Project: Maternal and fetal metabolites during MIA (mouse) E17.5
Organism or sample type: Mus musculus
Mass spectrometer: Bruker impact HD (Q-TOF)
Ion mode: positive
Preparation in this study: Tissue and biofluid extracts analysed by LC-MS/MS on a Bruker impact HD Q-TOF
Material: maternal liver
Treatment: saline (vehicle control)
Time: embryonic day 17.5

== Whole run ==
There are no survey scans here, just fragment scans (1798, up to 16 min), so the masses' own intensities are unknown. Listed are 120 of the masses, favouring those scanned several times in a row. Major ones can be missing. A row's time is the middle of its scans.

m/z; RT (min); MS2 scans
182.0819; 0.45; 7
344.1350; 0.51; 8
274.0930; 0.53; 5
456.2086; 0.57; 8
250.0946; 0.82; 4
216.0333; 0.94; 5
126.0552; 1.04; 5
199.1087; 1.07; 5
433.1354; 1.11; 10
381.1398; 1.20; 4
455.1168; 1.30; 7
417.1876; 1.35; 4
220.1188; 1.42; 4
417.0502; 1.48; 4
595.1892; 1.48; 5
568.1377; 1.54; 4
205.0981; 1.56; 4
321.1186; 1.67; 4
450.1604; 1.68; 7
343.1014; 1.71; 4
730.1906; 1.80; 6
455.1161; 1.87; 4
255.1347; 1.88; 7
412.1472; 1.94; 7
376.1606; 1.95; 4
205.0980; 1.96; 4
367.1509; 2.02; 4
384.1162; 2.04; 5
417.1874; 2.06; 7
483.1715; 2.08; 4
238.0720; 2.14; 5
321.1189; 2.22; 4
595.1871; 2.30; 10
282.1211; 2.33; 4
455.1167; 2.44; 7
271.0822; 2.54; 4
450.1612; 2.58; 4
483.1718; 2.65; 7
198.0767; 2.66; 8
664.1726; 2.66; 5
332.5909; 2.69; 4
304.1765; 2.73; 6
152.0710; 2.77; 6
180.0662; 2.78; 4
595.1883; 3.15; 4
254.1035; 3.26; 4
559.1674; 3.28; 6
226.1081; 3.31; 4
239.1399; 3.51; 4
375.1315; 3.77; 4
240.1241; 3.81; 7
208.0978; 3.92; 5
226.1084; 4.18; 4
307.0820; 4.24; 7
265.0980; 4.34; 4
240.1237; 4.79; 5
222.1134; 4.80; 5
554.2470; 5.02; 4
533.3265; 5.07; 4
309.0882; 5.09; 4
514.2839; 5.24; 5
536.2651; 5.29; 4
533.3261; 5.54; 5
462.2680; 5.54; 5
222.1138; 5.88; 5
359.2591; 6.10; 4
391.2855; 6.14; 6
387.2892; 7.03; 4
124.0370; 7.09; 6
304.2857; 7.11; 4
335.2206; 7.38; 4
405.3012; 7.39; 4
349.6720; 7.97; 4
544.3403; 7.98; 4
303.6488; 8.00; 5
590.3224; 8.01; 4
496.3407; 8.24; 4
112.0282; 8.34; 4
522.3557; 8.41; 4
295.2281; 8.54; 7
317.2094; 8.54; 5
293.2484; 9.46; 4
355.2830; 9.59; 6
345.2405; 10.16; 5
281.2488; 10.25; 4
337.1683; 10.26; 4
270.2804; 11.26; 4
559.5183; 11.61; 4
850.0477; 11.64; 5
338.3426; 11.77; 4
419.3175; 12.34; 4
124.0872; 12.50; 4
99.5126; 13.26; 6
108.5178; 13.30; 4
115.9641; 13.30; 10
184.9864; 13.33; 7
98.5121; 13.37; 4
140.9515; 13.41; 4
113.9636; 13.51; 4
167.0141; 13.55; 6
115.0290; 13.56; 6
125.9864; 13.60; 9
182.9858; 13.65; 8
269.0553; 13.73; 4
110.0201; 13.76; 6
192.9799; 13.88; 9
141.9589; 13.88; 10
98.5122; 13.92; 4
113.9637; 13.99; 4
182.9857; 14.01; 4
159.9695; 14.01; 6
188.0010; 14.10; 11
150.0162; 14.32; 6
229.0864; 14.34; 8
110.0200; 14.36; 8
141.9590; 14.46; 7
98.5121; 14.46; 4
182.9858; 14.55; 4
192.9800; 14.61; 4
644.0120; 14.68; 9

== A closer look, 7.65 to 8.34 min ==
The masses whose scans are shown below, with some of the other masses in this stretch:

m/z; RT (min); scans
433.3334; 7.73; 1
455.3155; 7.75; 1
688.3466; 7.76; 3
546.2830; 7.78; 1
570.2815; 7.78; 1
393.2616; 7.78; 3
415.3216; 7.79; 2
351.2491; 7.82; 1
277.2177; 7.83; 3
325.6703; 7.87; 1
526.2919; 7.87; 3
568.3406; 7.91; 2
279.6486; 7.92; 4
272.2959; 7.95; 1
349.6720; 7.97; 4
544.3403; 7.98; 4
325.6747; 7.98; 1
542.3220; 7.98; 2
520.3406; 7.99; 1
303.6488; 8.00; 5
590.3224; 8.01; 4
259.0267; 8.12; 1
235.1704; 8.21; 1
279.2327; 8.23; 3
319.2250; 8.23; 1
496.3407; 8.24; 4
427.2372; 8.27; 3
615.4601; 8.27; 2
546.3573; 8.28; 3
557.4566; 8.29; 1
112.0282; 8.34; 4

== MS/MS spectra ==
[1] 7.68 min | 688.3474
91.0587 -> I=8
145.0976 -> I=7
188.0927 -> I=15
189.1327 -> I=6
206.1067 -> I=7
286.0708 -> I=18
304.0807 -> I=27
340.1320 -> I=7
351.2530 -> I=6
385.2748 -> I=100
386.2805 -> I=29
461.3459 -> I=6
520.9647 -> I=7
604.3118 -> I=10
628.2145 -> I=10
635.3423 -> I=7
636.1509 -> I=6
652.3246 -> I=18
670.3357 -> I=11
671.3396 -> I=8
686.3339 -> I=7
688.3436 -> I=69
Ion formula probably C33H55NO12P+.
Candidates for C33H54NO12P [M+H]+, with the chance of each:
- CCC=CCC=CCC=CCC=CCC=CCC=CCCC(=O)OCC(O)COP(=O)(O)OCCNCC1(O)OCC(O)C(O)C1O 0.19
- CCC=CCC=CCC=CCC=CCC=CCC=CCCC(=O)OC(CO)COP(=O)(O)OCCNCC1(O)OCC(O)C(O)C1O 0.14
- other 0.67
Assigned peaks:
- 188.0927 C8H14NO4+
- 286.0708 C15H12NO5+
- 351.2530 C21H35O4+
- 385.2748 C25H37O3+
- 461.3459 C25H49O7+
- 652.3246 C33H51NO10P+ (2 H2O lost)
- 670.3357 C33H53NO11P+ (H2O lost)
- 688.3436 C33H55NO12P+ (precursor)

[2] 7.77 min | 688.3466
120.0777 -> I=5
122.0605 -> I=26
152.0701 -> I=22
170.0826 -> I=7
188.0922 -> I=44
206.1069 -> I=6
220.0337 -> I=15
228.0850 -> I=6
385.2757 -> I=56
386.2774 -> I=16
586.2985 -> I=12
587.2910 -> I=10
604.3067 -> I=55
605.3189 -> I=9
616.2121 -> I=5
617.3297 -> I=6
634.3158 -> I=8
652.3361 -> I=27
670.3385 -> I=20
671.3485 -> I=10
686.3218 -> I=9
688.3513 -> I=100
Tentatively CCC=CCC=CCC=CCC=CCC=CCC=CCCC(=O)OC(CO)COP(=O)(O)OCCNCC1(O)OCC(O)C(O)C1O or a related isomer (C33H54NO12P, [M+H]+). A better scan would help confirm this.
Candidates for C33H54NO12P [M+H]+, with the chance of each:
- CCC=CCC=CCC=CCC=CCC=CCC=CCCC(=O)OC(CO)COP(=O)(O)OCCNCC1(O)OCC(O)C(O)C1O 0.27
- CCC=CCC=CCC=CCC=CCC=CCC=CCCC(=O)OCC(O)COP(=O)(O)OCCNCC1(O)OCC(O)C(O)C1O 0.24
- other 0.49
Assigned peaks:
- 122.0605 C7H8NO+
- 152.0701 C8H10NO2+
- 188.0922 C8H14NO4+
- 385.2757 C25H37O3+
- 586.2985 C25H49NO12P+
- 604.3067 C32H47NO8P+
- 634.3158 C33H49NO9P+ (3 H2O lost)
- 670.3385 C33H53NO11P+ (H2O lost)
- 688.3513 C33H55NO12P+ (precursor)

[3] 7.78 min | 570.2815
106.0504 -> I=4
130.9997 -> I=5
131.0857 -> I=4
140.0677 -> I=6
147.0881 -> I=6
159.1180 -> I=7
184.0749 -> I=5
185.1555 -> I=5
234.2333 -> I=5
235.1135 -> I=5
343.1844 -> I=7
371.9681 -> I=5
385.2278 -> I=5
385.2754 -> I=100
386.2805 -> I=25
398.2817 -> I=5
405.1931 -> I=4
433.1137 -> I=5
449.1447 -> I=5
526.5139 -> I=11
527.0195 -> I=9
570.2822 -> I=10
Ion formula probably C28H45NO9P+. A better scan would help confirm this.
Assigned peaks:
- 106.0504 C3H8NO3+
- 131.0857 C10H11+
- 159.1180 C12H15+
- 385.2754 C25H37O3+
- 398.2817 C22H41NO3P+
- 570.2822 C28H45NO9P+ (precursor)

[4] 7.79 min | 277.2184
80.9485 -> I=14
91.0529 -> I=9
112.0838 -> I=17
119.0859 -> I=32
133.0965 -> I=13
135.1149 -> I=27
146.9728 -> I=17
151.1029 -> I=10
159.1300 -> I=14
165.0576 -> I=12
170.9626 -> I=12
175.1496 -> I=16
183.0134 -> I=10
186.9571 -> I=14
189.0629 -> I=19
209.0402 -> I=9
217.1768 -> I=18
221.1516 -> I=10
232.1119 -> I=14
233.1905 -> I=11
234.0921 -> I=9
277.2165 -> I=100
Ion formula probably C18H29O2+. A better scan would help confirm this.

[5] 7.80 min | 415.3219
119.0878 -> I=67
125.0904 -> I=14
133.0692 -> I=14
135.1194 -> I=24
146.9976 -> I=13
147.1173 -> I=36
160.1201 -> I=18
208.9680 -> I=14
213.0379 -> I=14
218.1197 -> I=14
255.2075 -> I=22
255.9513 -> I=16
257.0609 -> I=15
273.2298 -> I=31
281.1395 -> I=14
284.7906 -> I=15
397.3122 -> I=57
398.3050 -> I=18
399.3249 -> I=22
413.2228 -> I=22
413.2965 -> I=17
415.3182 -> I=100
Losses from the precursor: H2O to 397.3122. Fragments with one fitting formula: 147.1173 C11H15+. Formula: undetermined. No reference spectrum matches.

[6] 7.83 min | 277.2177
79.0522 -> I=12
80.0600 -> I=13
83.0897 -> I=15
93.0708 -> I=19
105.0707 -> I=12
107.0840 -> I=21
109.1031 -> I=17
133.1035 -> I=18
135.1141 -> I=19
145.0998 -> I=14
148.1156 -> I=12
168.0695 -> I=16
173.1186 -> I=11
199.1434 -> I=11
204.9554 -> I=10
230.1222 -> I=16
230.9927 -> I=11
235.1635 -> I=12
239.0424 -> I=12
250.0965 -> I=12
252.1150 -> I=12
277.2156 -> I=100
Ion formula probably C18H29O2+. Much of the strong signal is not assigned to this ion.

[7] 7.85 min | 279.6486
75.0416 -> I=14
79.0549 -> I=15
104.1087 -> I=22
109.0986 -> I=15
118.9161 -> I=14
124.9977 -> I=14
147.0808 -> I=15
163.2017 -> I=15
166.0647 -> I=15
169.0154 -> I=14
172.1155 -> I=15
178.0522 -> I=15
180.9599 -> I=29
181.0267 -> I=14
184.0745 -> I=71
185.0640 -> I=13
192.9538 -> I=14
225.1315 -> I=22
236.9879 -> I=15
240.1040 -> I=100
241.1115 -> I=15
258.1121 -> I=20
Fragments with one fitting formula: 79.0549 C6H7+. Formula: undetermined. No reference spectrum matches.

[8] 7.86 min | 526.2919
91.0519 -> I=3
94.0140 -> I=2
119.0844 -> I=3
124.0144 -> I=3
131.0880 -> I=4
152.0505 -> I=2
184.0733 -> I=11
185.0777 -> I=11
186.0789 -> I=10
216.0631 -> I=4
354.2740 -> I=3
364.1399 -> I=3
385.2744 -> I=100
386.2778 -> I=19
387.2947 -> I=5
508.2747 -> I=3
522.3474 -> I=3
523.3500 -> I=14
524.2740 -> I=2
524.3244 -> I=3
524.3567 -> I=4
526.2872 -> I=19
The ion is C27H45NO7P+. Likely class: Glycerophospholipids. A better scan would help confirm this.
Assigned peaks:
- 184.0733 C5H15NO4P+
- 216.0631 C5H15NO6P+
- 385.2744 C25H37O3+

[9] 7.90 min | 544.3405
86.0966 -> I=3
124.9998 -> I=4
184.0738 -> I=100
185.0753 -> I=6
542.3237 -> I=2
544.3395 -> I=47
C28H51NO7P+; most likely C28H50NO7P as [M+H]+. No structure assigned. Likely class: Glycerophospholipids.
Assigned peaks:
- 184.0738 C5H15NO4P+
- 544.3395 C28H51NO7P+ (precursor)

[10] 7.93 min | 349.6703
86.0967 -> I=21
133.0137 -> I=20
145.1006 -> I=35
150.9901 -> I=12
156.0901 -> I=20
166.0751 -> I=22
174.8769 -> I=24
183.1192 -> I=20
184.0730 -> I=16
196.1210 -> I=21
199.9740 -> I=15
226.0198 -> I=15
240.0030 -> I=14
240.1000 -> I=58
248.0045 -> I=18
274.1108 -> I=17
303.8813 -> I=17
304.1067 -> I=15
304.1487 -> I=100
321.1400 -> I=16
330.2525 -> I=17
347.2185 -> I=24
Fragments with one fitting formula: 145.1006 C11H13+, 86.0967 C5H12N+. Formula: undetermined. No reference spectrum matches.

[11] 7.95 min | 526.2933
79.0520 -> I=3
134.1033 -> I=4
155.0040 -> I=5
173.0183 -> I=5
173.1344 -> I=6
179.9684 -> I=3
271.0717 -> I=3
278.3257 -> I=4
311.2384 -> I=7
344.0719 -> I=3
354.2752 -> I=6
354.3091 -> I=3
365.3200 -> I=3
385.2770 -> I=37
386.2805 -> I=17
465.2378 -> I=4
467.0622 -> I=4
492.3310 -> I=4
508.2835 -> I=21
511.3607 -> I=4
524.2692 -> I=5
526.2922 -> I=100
LPE 22:6, C27H44NO7P, [M+H]+; lysophosphatidylethanolamine by its class-specific fragments.
Assigned peaks:
- 311.2384 C22H31O+
- 508.2835 C27H43NO6P+ (H2O lost)
- 526.2922 C27H45NO7P+ (precursor)

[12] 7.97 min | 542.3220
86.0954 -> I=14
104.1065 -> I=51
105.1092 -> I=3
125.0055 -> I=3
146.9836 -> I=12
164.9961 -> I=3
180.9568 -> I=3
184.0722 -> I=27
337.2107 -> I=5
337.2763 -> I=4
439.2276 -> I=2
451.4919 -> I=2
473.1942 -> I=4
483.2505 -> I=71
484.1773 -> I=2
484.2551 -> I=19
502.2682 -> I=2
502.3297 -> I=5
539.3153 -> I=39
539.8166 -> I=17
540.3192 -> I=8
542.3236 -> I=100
Probably LPC 18:2, C26H50NO7P, as [M+Na]+.
Assigned peaks:
- 104.1065 C5H14NO+
- 146.9836 C4H4O4P+
- 483.2505 C23H41NaO7P+ (C3H9N lost)

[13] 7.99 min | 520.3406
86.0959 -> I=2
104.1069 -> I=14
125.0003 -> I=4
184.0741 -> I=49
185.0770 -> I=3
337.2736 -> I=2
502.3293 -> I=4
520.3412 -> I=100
Appears at about the same time as scan 12, and the two masses fit one molecule, C26H50NO7P, as [M+Na]+ there and [M+H]+ here. Lipid: LPC 18:2 (C26H50NO7P, [M+H]+).
Assigned peaks:
- 104.1069 C5H14NO+
- 125.0003 C2H6O4P+
- 184.0741 C5H15NO4P+
- 502.3293 C26H49NO6P+ (H2O lost)
- 520.3412 C26H51NO7P+ (precursor)

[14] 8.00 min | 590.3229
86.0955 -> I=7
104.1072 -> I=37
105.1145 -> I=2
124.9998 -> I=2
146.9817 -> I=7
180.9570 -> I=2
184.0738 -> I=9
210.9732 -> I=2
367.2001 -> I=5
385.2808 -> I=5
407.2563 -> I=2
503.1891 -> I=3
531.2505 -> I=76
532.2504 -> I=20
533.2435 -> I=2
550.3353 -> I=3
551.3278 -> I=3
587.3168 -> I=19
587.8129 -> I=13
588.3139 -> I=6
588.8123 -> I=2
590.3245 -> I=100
Probably LPC 22:6, C30H50NO7P, as [M+Na]+.
Assigned peaks:
- 104.1072 C5H14NO+
- 146.9817 C2H5NaO4P+
- 367.2001 C18H33NaO4P+
- 531.2505 C27H41NaO7P+ (C3H9N lost)
- 590.3245 C30H50NNaO7P+ (precursor)

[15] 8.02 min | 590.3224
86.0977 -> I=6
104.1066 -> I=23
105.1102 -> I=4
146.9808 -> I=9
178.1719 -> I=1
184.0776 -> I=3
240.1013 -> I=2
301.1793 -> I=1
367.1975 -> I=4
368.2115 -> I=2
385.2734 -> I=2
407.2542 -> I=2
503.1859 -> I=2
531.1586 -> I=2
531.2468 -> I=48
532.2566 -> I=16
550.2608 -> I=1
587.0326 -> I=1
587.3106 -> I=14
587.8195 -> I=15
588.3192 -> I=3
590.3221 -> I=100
A weak lead: LPC 22:6, C30H50NO7P, [M+Na]+.
Assigned peaks:
- 104.1066 C5H14NO+
- 240.1013 C15H14NO2+
- 531.2468 C27H41NaO7P+ (C3H9N lost)
- 532.2566 C27H42NaO7P+•
- 590.3221 C30H50NNaO7P+ (precursor)

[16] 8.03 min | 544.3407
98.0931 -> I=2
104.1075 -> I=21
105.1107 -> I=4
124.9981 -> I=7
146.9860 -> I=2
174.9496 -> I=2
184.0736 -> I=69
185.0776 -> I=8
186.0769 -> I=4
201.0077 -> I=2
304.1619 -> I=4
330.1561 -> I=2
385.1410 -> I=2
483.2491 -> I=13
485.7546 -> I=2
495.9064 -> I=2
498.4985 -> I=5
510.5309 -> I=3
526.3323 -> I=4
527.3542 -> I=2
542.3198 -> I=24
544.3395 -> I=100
A weak lead: LPC 20:4, C28H50NO7P, [M+H]+. A better scan would help confirm this.
Assigned peaks:
- 104.1075 C5H14NO+
- 184.0736 C5H15NO4P+
- 526.3323 C28H49NO6P+ (H2O lost)
- 544.3395 C28H51NO7P+ (precursor)

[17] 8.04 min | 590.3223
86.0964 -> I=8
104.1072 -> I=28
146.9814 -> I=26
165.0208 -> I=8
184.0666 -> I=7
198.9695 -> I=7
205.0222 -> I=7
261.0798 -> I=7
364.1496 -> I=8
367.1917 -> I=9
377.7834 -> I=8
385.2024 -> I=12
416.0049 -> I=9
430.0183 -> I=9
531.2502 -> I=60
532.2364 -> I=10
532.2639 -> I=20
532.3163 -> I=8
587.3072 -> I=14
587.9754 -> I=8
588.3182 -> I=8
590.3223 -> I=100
A weak lead: LPC 22:6, C30H50NO7P, [M+Na]+.
Assigned peaks:
- 86.0964 C5H12N+
- 104.1072 C5H14NO+
- 146.9814 C2H5NaO4P+
- 364.1496 C13H28NNaO7P+
- 367.1917 C19H30NO4P+•
- 531.2502 C27H41NaO7P+ (C3H9N lost)
- 532.3163 C28H48NNaO5P+ (C2H2O2 lost)

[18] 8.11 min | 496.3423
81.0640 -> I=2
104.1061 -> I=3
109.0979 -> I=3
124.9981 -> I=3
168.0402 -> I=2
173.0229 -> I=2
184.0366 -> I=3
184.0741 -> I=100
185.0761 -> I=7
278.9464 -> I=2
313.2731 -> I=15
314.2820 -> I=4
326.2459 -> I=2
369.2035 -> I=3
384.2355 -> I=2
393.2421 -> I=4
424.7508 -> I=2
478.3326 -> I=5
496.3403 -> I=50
LPC 16:0, C24H50NO7P, [M+H]+; lysophosphatidylcholine by its class-specific fragments.
Assigned peaks:
- 184.0741 C5H15NO4P+
- 313.2731 C19H37O3+
- 478.3326 C24H49NO6P+ (H2O lost)
- 496.3403 C24H51NO7P+ (precursor)

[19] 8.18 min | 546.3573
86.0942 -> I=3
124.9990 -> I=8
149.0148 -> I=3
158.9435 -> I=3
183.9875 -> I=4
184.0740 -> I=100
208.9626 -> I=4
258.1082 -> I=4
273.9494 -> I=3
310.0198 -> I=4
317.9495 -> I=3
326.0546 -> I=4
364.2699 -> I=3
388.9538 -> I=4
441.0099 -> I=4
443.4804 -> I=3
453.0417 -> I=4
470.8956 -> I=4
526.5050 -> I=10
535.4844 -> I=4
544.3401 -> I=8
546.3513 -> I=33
C28H53NO7P+; most likely C28H52NO7P as [M+H]+. No structure assigned. Likely class: Glycerophospholipids.
Assigned peaks:
- 184.0740 C5H15NO4P+
- 546.3513 C28H53NO7P+ (precursor)

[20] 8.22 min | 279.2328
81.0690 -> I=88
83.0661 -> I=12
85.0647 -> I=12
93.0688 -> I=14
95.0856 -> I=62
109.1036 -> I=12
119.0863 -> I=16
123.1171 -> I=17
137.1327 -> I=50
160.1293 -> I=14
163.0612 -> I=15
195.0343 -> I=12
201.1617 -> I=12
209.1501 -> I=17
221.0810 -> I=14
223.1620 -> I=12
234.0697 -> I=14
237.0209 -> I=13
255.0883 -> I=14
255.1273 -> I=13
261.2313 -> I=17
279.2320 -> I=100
The ion is C18H31O2+.
Assigned peaks:
- 81.0690 C6H9+
- 85.0647 C5H9O+
- 95.0856 C7H11+
- 119.0863 C9H11+
- 123.1171 C9H15+
- 137.1327 C10H17+
- 279.2320 C18H31O2+ (precursor)

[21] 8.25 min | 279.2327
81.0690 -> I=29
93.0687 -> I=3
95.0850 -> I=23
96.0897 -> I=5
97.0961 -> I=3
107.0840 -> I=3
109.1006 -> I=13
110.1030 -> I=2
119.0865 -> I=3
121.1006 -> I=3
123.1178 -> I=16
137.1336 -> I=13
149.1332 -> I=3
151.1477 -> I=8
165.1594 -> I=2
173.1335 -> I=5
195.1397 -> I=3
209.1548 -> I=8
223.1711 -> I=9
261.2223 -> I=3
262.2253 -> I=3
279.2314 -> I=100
The ion is C18H31O2+. Likely class: Fatty Acyls. A better scan would help confirm this.
Assigned peaks:
- 81.0690 C6H9+
- 95.0850 C7H11+
- 109.1006 C8H13+
- 119.0865 C9H11+
- 121.1006 C9H13+
- 123.1178 C9H15+
- 137.1336 C10H17+
- 149.1332 C11H17+
- 151.1477 C11H19+
- 209.1548 C13H21O2+ (C5H10 lost)
- 261.2223 C18H29O+ (H2O lost)
- 279.2314 C18H31O2+ (precursor)

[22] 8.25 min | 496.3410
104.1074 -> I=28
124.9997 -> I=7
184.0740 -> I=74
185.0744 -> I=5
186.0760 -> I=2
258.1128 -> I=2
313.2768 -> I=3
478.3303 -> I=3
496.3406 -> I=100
[M+H]+ of LPC 16:0, C24H50NO7P (rule-based lipid annotation).
Assigned peaks:
- 104.1074 C5H14NO+
- 124.9997 C2H6O4P+
- 184.0740 C5H15NO4P+
- 478.3303 C24H49NO6P+ (H2O lost)
- 496.3406 C24H51NO7P+ (precursor)

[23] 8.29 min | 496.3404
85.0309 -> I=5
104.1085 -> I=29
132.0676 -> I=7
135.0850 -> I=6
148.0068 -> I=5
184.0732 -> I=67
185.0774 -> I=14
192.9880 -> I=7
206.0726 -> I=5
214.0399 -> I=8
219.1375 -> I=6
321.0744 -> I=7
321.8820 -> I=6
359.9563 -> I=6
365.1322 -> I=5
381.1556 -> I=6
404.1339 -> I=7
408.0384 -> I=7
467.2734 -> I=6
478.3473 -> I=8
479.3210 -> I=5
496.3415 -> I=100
Fragments are those of a lysophosphatidylcholine. Mass fits LPC 16:0, C24H50NO7P, as [M+H]+. The spectrum gives chain length, not branching or attachment site.
Assigned peaks:
- 184.0732 C5H15NO4P+
- 214.0399 C9H11O4P+•
- 219.1375 C14H19O2+
- 496.3415 C24H51NO7P+ (precursor)

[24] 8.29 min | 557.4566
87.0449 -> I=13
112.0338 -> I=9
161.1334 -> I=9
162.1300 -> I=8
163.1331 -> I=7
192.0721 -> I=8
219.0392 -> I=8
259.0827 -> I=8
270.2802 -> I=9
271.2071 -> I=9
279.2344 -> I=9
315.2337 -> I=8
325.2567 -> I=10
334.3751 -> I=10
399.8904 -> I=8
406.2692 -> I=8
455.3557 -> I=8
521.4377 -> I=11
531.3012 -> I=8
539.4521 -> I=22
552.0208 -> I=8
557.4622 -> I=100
Fragments with one fitting formula: 163.1331 C8H19O3+, 161.1334 C12H17+, 87.0449 C4H7O2+. Formula: undetermined. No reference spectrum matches.

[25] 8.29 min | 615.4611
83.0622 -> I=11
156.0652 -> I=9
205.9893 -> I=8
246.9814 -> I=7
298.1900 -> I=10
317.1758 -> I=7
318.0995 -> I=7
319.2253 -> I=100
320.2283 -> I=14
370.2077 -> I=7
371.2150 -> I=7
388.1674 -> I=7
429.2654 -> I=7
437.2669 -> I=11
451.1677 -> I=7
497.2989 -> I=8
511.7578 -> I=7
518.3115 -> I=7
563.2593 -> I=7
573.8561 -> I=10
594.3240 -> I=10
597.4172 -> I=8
Ion formula probably C36H64NaO6+.
Assigned peaks:
- 317.1758 C19H25O4+
- 319.2253 C18H32NaO3+

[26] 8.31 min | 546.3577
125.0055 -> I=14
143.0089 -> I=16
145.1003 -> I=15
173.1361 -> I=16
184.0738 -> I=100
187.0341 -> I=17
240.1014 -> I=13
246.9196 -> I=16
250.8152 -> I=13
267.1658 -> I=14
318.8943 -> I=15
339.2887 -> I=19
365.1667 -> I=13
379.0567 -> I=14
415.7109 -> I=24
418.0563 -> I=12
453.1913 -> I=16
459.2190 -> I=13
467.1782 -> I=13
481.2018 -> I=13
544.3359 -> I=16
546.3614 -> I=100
[M+H]+ of LPC 20:3, C28H52NO7P (rule-based lipid annotation).
Assigned peaks:
- 184.0738 C5H15NO4P+
- 240.1014 C15H14NO2+
- 339.2887 C21H39O3+
- 546.3614 C28H53NO7P+ (precursor)

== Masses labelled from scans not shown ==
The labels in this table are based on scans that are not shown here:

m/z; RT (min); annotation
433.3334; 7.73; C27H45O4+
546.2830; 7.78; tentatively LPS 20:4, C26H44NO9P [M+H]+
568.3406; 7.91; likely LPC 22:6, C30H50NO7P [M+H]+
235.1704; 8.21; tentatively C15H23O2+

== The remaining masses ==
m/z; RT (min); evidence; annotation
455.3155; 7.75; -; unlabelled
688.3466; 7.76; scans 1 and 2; tentatively CCC=CCC=CCC=CCC=CCC=CCC=CCCC(=O)OC(CO)COP(=O)(O)OCCNCC1(O)OCC(O)C(O)C1O or an isomer, C33H54NO12P [M+H]+
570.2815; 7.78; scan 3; tentatively C28H45NO9P+
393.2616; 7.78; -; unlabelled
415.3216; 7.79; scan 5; unlabelled
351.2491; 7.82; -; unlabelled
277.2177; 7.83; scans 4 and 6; tentatively C18H29O2+
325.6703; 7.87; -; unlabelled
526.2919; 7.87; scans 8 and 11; LPE 22:6, C27H44NO7P [M+H]+
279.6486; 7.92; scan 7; unlabelled
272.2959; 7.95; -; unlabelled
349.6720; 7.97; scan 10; unlabelled
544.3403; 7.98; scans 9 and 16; tentatively LPC 20:4, C28H50NO7P [M+H]+
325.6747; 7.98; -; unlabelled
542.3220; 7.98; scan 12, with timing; probably [M+Na]+ of the molecule that gives 520.3406 (LPC 18:2)
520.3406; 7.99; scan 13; LPC 18:2, C26H50NO7P [M+H]+
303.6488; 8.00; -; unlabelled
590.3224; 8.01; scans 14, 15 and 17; likely LPC 22:6, C30H50NO7P [M+Na]+
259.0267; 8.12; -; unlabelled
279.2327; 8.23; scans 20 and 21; C18H31O2+
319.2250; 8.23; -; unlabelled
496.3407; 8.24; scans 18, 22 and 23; LPC 16:0, C24H50NO7P [M+H]+
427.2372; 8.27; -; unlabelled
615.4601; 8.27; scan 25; tentatively C36H64NaO6+
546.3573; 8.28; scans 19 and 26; LPC 20:3, C28H52NO7P [M+H]+
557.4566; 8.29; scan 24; unlabelled
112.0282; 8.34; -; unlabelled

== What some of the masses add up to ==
- At 7.99 min, 2 masses probably come from one molecule, LPC 18:2 (C26H50NO7P): 520.3406 [M+H]+ and 542.3220 [M+Na]+.